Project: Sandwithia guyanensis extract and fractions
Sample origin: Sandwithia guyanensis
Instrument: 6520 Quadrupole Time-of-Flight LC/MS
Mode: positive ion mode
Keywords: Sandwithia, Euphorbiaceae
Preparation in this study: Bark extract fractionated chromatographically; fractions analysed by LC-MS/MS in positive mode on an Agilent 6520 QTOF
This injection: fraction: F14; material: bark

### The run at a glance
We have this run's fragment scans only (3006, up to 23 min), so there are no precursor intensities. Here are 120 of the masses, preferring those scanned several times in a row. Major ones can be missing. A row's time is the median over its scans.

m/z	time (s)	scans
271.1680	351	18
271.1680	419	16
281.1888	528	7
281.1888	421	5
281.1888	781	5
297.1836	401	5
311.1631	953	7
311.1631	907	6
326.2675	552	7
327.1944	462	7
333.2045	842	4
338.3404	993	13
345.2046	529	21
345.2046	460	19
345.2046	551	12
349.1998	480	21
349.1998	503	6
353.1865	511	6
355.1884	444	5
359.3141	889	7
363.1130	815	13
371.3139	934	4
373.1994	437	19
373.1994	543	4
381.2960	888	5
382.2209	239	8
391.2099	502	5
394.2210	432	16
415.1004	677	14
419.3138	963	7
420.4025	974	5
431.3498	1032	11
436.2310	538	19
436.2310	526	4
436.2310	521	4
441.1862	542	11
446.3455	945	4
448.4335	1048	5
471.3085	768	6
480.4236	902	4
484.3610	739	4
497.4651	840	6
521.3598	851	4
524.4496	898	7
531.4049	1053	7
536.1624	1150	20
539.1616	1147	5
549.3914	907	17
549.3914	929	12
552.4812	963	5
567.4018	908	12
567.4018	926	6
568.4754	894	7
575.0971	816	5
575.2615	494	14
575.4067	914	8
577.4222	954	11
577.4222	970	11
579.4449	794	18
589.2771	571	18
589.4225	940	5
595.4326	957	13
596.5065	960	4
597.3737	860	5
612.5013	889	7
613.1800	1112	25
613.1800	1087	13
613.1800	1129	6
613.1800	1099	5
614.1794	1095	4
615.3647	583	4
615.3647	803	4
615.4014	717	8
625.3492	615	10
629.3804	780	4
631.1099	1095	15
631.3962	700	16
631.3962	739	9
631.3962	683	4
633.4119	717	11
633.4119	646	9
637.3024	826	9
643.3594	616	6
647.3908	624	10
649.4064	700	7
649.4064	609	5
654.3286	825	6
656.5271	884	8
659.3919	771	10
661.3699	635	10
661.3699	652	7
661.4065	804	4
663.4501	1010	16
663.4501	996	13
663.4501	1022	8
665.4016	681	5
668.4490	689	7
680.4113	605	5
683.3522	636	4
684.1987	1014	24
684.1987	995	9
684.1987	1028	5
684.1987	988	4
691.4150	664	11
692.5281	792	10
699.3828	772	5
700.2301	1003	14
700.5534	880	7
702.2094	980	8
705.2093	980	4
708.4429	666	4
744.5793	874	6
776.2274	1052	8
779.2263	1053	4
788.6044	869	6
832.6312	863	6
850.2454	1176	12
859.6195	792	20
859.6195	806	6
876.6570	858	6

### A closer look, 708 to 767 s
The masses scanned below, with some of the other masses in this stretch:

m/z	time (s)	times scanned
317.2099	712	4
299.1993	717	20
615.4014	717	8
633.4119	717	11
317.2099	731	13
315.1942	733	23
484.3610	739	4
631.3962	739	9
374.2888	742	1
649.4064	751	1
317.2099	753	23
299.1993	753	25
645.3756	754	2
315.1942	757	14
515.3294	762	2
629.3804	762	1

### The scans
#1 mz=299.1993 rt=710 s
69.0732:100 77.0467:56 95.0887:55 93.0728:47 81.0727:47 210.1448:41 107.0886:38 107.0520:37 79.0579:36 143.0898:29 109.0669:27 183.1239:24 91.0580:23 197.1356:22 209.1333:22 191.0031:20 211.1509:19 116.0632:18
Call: Ion formula probably C20H27O2+. Some main peaks are unassigned, so the spectrum may be mixed.

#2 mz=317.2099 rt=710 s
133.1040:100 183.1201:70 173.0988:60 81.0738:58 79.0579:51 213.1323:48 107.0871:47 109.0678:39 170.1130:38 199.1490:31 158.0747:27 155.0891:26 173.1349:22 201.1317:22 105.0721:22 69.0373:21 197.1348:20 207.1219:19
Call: Ion formula probably C20H29O3+. Some main peaks are unassigned, so the spectrum may be mixed.

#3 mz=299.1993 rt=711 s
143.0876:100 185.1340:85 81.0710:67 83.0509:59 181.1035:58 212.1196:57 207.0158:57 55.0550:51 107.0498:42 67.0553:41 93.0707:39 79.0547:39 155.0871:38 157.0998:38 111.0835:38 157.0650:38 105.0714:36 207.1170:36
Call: Composition C20H27O2+; not identified further.

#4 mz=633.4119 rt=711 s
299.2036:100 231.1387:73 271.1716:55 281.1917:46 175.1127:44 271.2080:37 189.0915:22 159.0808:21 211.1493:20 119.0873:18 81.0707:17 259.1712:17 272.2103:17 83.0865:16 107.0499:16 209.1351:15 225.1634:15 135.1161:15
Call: Composition C40H57O6+; not identified further. A better scan would help confirm this.

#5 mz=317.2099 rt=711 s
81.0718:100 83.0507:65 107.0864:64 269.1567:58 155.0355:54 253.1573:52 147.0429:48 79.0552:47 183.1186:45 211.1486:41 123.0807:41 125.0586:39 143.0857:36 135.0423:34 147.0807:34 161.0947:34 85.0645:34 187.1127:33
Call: Likely formula C20H28O3 ([M+H]+, ion C20H29O3+).

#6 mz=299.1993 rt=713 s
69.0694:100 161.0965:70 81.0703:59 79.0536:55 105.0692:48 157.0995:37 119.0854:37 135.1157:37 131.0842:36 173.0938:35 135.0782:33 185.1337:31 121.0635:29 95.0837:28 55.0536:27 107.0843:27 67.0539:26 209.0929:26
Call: Composition C20H27O2+; not identified further.

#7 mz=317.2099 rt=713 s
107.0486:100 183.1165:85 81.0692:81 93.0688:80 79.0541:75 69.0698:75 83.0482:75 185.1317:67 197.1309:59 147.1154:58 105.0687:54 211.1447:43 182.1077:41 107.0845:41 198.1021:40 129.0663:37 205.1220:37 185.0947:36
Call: Likely formula C20H28O3 ([M+H]+, ion C20H29O3+). Confidence 0.75.
Chance of each structure for C20H28O3 [M+H]+:
  Gestronol, CC(=O)C1(O)CCC2C3CCC4=CC(=O)CCC4C3CCC21C (23%)
  15-deoxy-PGJ2, CCCCCC=CC=C1C(=O)C=CC1CC=CCCCC(=O)O (5%)
  other (72%)
Peak assignments:
  69.0698 C5H9+
  79.0541 C6H7+
  81.0692 C6H9+
  107.0486 C7H7O+
  183.1165 C14H15+
  185.1317 C14H17+
  205.1220 C13H17O2+

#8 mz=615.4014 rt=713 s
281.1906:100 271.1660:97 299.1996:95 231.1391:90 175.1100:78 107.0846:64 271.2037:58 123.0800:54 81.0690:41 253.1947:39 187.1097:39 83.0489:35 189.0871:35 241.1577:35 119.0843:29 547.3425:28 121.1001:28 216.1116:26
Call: Composition C40H55O5+; not identified further. Another ion of the same compound would help confirm this.

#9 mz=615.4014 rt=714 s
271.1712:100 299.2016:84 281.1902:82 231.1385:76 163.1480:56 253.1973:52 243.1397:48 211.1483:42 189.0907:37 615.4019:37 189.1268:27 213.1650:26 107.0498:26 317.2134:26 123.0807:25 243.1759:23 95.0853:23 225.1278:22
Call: Ion formula probably C40H55O5+. Confidence 0.64.
Peak assignments:
  95.0853 C7H11+
  107.0498 C7H7O+
  123.0807 C8H11O+
  163.1480 C12H19+
  189.0907 C12H13O2+
  189.1268 C13H17O+
  211.1483 C16H19+
  225.1278 C16H17O+
  231.1385 C15H19O2+
  281.1902 C20H25O+
  299.2016 C20H27O2+
  615.4019 C40H55O5+ (precursor)

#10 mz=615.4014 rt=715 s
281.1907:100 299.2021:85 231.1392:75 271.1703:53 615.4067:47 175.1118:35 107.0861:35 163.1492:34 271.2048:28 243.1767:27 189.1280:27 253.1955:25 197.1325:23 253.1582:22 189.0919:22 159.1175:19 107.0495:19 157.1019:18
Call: Ion formula probably C40H55O5+. Confidence 0.64.
Peak assignments:
  107.0495 C7H7O+
  107.0861 C8H11+
  157.1019 C12H13+
  159.1175 C12H15+
  175.1118 C12H15O+
  189.0919 C12H13O2+
  189.1280 C13H17O+
  197.1325 C15H17+
  253.1582 C18H21O+
  253.1955 C19H25+
  271.1703 C18H23O2+
  271.2048 C19H27O+
  281.1907 C20H25O+
  615.4067 C40H55O5+ (precursor)

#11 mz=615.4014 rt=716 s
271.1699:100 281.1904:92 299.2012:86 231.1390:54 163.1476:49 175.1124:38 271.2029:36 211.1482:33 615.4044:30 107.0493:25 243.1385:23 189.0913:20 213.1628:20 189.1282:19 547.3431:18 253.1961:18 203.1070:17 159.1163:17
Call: Ion formula probably C40H55O5+. Confidence 0.64.
Peak assignments:
  107.0493 C7H7O+
  159.1163 C12H15+
  163.1476 C12H19+
  175.1124 C12H15O+
  189.0913 C12H13O2+
  189.1282 C13H17O+
  203.1070 C13H15O2+
  211.1482 C16H19+
  231.1390 C15H19O2+
  243.1385 C16H19O2+
  253.1961 C19H25+
  271.1699 C18H23O2+
  281.1904 C20H25O+
  299.2012 C20H27O2+
  547.3431 C35H47O5+
  615.4044 C40H55O5+ (precursor)

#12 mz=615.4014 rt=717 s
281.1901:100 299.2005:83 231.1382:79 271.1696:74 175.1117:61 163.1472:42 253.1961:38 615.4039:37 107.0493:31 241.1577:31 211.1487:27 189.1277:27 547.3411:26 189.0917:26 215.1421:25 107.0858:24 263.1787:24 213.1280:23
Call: Ion formula probably C40H55O5+. Confidence 0.64.
Peak assignments:
  107.0493 C7H7O+
  107.0858 C8H11+
  175.1117 C12H15O+
  189.0917 C12H13O2+
  189.1277 C13H17O+
  211.1487 C16H19+
  213.1280 C15H17O+
  231.1382 C15H19O2+
  253.1961 C19H25+
  263.1787 C20H23+
  271.1696 C18H23O2+
  281.1901 C20H25O+
  299.2005 C20H27O2+
  547.3411 C35H47O5+
  615.4039 C40H55O5+ (precursor)

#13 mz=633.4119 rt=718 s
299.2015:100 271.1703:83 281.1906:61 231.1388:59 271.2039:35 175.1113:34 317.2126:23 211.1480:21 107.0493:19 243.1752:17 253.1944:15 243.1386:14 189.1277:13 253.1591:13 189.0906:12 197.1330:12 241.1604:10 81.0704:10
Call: Composition C40H57O6+; not identified further. Confidence 0.98.
Peak assignments:
  81.0704 C6H9+
  107.0493 C7H7O+
  175.1113 C12H15O+
  189.0906 C12H13O2+
  189.1277 C13H17O+
  197.1330 C15H17+
  211.1480 C16H19+
  231.1388 C15H19O2+
  243.1386 C16H19O2+
  243.1752 C17H23O+
  253.1591 C18H21O+
  253.1944 C19H25+
  271.1703 C18H23O2+
  281.1906 C20H25O+
  299.2015 C20H27O2+
  317.2126 C20H29O3+

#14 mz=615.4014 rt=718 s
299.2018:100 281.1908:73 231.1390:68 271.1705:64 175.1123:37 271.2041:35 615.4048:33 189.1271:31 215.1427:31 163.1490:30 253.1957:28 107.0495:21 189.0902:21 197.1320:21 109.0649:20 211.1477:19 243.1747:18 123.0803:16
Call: Ion formula probably C40H55O5+. Confidence 0.64.
Peak assignments:
  107.0495 C7H7O+
  109.0649 C7H9O+
  123.0803 C8H11O+
  163.1490 C12H19+
  175.1123 C12H15O+
  189.0902 C12H13O2+
  189.1271 C13H17O+
  197.1320 C15H17+
  211.1477 C16H19+
  215.1427 C15H19O+
  231.1390 C15H19O2+
  243.1747 C17H23O+
  253.1957 C19H25+
  271.1705 C18H23O2+
  281.1908 C20H25O+
  299.2018 C20H27O2+
  615.4048 C40H55O5+ (precursor)

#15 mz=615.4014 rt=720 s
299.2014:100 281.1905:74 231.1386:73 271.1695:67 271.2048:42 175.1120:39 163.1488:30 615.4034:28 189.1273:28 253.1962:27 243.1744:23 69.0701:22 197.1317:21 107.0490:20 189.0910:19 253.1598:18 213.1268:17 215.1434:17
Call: Ion formula probably C40H55O5+. Confidence 0.64.
Peak assignments:
  69.0701 C5H9+
  107.0490 C7H7O+
  163.1488 C12H19+
  175.1120 C12H15O+
  189.0910 C12H13O2+
  189.1273 C13H17O+
  197.1317 C15H17+
  213.1268 C15H17O+
  215.1434 C15H19O+
  231.1386 C15H19O2+
  243.1744 C17H23O+
  253.1598 C18H21O+
  253.1962 C19H25+
  271.1695 C18H23O2+
  271.2048 C19H27O+
  281.1905 C20H25O+
  299.2014 C20H27O2+
  615.4034 C40H55O5+ (precursor)

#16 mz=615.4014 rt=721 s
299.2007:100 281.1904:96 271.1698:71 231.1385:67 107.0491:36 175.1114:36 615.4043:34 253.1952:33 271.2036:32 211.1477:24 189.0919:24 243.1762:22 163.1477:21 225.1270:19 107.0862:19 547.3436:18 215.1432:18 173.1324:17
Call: Ion formula probably C40H55O5+. Confidence 0.64.
Peak assignments:
  107.0491 C7H7O+
  107.0862 C8H11+
  163.1477 C12H19+
  173.1324 C13H17+
  175.1114 C12H15O+
  189.0919 C12H13O2+
  211.1477 C16H19+
  215.1432 C15H19O+
  225.1270 C16H17O+
  231.1385 C15H19O2+
  253.1952 C19H25+
  271.1698 C18H23O2+
  281.1904 C20H25O+
  299.2007 C20H27O2+
  547.3436 C35H47O5+
  615.4043 C40H55O5+ (precursor)

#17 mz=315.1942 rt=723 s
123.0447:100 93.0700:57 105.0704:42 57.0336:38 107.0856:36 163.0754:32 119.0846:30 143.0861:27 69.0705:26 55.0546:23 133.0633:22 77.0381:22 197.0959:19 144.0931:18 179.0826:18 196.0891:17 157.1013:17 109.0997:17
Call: Likely formula C20H26O3 ([M+H]+, ion C20H27O3+). Confidence 0.75.
Peak assignments:
  55.0546 C4H7+
  57.0336 C3H5O+
  69.0705 C5H9+
  77.0381 C6H5+
  93.0700 C7H9+
  105.0704 C8H9+
  107.0856 C8H11+
  123.0447 C7H7O2+
  143.0861 C11H11+
  144.0931 C11H12+•
  157.1013 C12H13+
  163.0754 C10H11O2+
  196.0891 C14H12O+•
  197.0959 C14H13O+

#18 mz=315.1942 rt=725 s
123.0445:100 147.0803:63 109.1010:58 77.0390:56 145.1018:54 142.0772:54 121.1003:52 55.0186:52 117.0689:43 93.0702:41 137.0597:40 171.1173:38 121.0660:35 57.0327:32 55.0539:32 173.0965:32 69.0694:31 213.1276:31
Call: Likely formula C20H26O3 ([M+H]+, ion C20H27O3+). Confidence 0.84.
Chance of each structure for C20H26O3 [M+H]+:
  Estradiol acetate, CC(=O)Oc1ccc2c(c1)CCC1C2CCC2(C)C(O)CCC12 (20%)
  CC1(C)C(=O)CCC2(C)C1CCC1(C)c3occc3C(=O)CC12 (7%)
  Jolkinolide A, CC1=C2C(=CC3C4(C)CCCC(C)(C)C4CCC34OC24)OC1=O (4%)
  other (69%)
Peak assignments:
  55.0186 C3H3O+
  55.0539 C4H7+
  57.0327 C3H5O+
  69.0694 C5H9+
  77.0390 C6H5+
  93.0702 C7H9+
  109.1010 C8H13+
  121.1003 C9H13+
  123.0445 C7H7O2+
  137.0597 C8H9O2+
  142.0772 C11H10+•
  145.1018 C11H13+
  147.0803 C10H11O+
  171.1173 C13H15+
  173.0965 C12H13O+
  213.1276 C15H17O+

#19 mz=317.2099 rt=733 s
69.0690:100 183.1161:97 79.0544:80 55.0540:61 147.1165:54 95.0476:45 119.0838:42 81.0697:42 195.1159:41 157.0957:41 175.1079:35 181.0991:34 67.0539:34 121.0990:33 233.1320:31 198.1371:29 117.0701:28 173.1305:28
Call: Composition C20H29O3+; not identified further.

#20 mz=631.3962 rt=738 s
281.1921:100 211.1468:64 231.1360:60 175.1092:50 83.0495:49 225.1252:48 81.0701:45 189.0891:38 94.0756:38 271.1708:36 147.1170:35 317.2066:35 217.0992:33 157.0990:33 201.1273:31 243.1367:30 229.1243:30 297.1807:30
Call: Low-mass fragments fit 147.1170 C11H15+, 83.0495 C5H7O+, 81.0701 C6H9+.

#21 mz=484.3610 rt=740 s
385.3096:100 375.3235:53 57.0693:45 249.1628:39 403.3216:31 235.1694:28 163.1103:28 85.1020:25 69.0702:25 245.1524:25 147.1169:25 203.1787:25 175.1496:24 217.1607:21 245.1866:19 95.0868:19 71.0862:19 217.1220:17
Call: Ion formula probably C27H50NO6+. Confidence 0.80.
Peak assignments:
  57.0693 C4H9+
  69.0702 C5H9+
  71.0862 C5H11+
  85.1020 C6H13+
  147.1169 C11H15+
  203.1787 C15H23+
  217.1220 C14H17O2+
  235.1694 C15H23O2+
  249.1628 C19H21+
  385.3096 C26H41O2+
  403.3216 C26H43O3+

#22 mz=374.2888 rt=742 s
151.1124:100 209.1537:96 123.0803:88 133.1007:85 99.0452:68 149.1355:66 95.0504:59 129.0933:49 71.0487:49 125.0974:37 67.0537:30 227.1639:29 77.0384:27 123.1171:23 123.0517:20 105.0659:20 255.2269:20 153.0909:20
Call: Ion formula probably C20H40NO5+.

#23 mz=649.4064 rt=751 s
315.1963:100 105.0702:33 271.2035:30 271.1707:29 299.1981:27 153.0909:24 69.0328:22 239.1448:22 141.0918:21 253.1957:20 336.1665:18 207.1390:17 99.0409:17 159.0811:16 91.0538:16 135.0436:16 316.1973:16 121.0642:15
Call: Low-mass fragments fit 105.0702 C8H9+, 91.0538 C7H7+. Often a marker: 91.0538 (benzyl or tropylium); isomers are possible.

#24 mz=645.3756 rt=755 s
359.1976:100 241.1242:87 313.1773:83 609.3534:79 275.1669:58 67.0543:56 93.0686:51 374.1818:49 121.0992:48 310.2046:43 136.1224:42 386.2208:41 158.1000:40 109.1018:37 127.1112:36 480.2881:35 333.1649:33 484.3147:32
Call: Low-mass fragments fit 109.1018 C8H13+, 67.0543 C5H7+.

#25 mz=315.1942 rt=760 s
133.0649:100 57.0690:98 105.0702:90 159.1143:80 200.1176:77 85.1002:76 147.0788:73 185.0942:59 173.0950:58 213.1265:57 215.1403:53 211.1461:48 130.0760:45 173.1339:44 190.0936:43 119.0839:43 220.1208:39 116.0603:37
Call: Composition C20H27O3+; not identified further.

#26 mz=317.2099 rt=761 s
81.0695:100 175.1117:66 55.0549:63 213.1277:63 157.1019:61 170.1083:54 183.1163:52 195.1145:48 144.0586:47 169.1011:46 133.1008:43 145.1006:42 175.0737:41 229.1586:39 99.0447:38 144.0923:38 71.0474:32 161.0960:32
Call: Likely formula C20H28O3 ([M+H]+, ion C20H29O3+). Confidence 0.83.
Peak assignments:
  55.0549 C4H7+
  81.0695 C6H9+
  99.0447 C5H7O2+
  133.1008 C10H13+
  145.1006 C11H13+
  157.1019 C12H13+
  161.0960 C11H13O+
  169.1011 C13H13+
  170.1083 C13H14+•
  175.1117 C12H15O+
  183.1163 C14H15+
  213.1277 C15H17O+
  229.1586 C16H21O+

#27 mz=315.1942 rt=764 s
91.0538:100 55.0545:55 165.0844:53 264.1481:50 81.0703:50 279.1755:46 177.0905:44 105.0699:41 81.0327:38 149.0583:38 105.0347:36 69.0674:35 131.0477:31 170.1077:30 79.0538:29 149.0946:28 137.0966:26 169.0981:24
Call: Composition C20H27O3+; not identified further. Confidence 0.98.
Peak assignments:
  55.0545 C4H7+
  79.0538 C6H7+
  81.0327 C5H5O+
  81.0703 C6H9+
  91.0538 C7H7+
  105.0699 C8H9+
  137.0966 C9H13O+
  177.0905 C11H13O2+
  279.1755 C20H23O+

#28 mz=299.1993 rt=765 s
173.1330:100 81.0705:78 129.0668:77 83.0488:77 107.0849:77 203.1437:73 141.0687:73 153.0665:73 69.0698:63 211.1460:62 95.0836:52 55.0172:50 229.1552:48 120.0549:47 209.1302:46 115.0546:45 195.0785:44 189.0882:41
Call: Composition C20H27O2+; not identified further.

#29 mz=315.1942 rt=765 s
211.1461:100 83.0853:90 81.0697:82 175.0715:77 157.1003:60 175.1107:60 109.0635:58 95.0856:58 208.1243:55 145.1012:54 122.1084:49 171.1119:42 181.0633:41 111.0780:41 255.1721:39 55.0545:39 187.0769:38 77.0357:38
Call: Composition C20H27O3+; not identified further.

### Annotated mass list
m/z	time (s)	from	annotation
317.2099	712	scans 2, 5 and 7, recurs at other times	probably C20H28O3 [M+H]+ (perhaps background, or a peak's tail)
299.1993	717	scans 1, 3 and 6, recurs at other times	tentatively C20H27O2+ (the spectrum may be mixed) (perhaps background, or a peak's tail)
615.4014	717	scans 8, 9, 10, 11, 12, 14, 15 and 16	probably C40H55O5+
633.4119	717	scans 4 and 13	probably C40H57O6+
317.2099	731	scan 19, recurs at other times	probably C20H29O3+ (perhaps background, or a peak's tail)
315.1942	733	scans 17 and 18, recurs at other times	probably C20H26O3 [M+H]+ (perhaps background, or a peak's tail)
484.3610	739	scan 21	tentatively C27H50NO6+
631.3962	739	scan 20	unknown
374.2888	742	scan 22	tentatively C20H40NO5+
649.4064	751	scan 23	unknown
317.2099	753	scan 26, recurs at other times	probably C20H28O3 [M+H]+ (perhaps background, or a peak's tail)
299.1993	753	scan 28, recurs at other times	probably C20H27O2+ (perhaps background, or a peak's tail)
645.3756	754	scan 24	unknown
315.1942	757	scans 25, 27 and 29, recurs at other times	probably C20H27O3+ (perhaps background, or a peak's tail)
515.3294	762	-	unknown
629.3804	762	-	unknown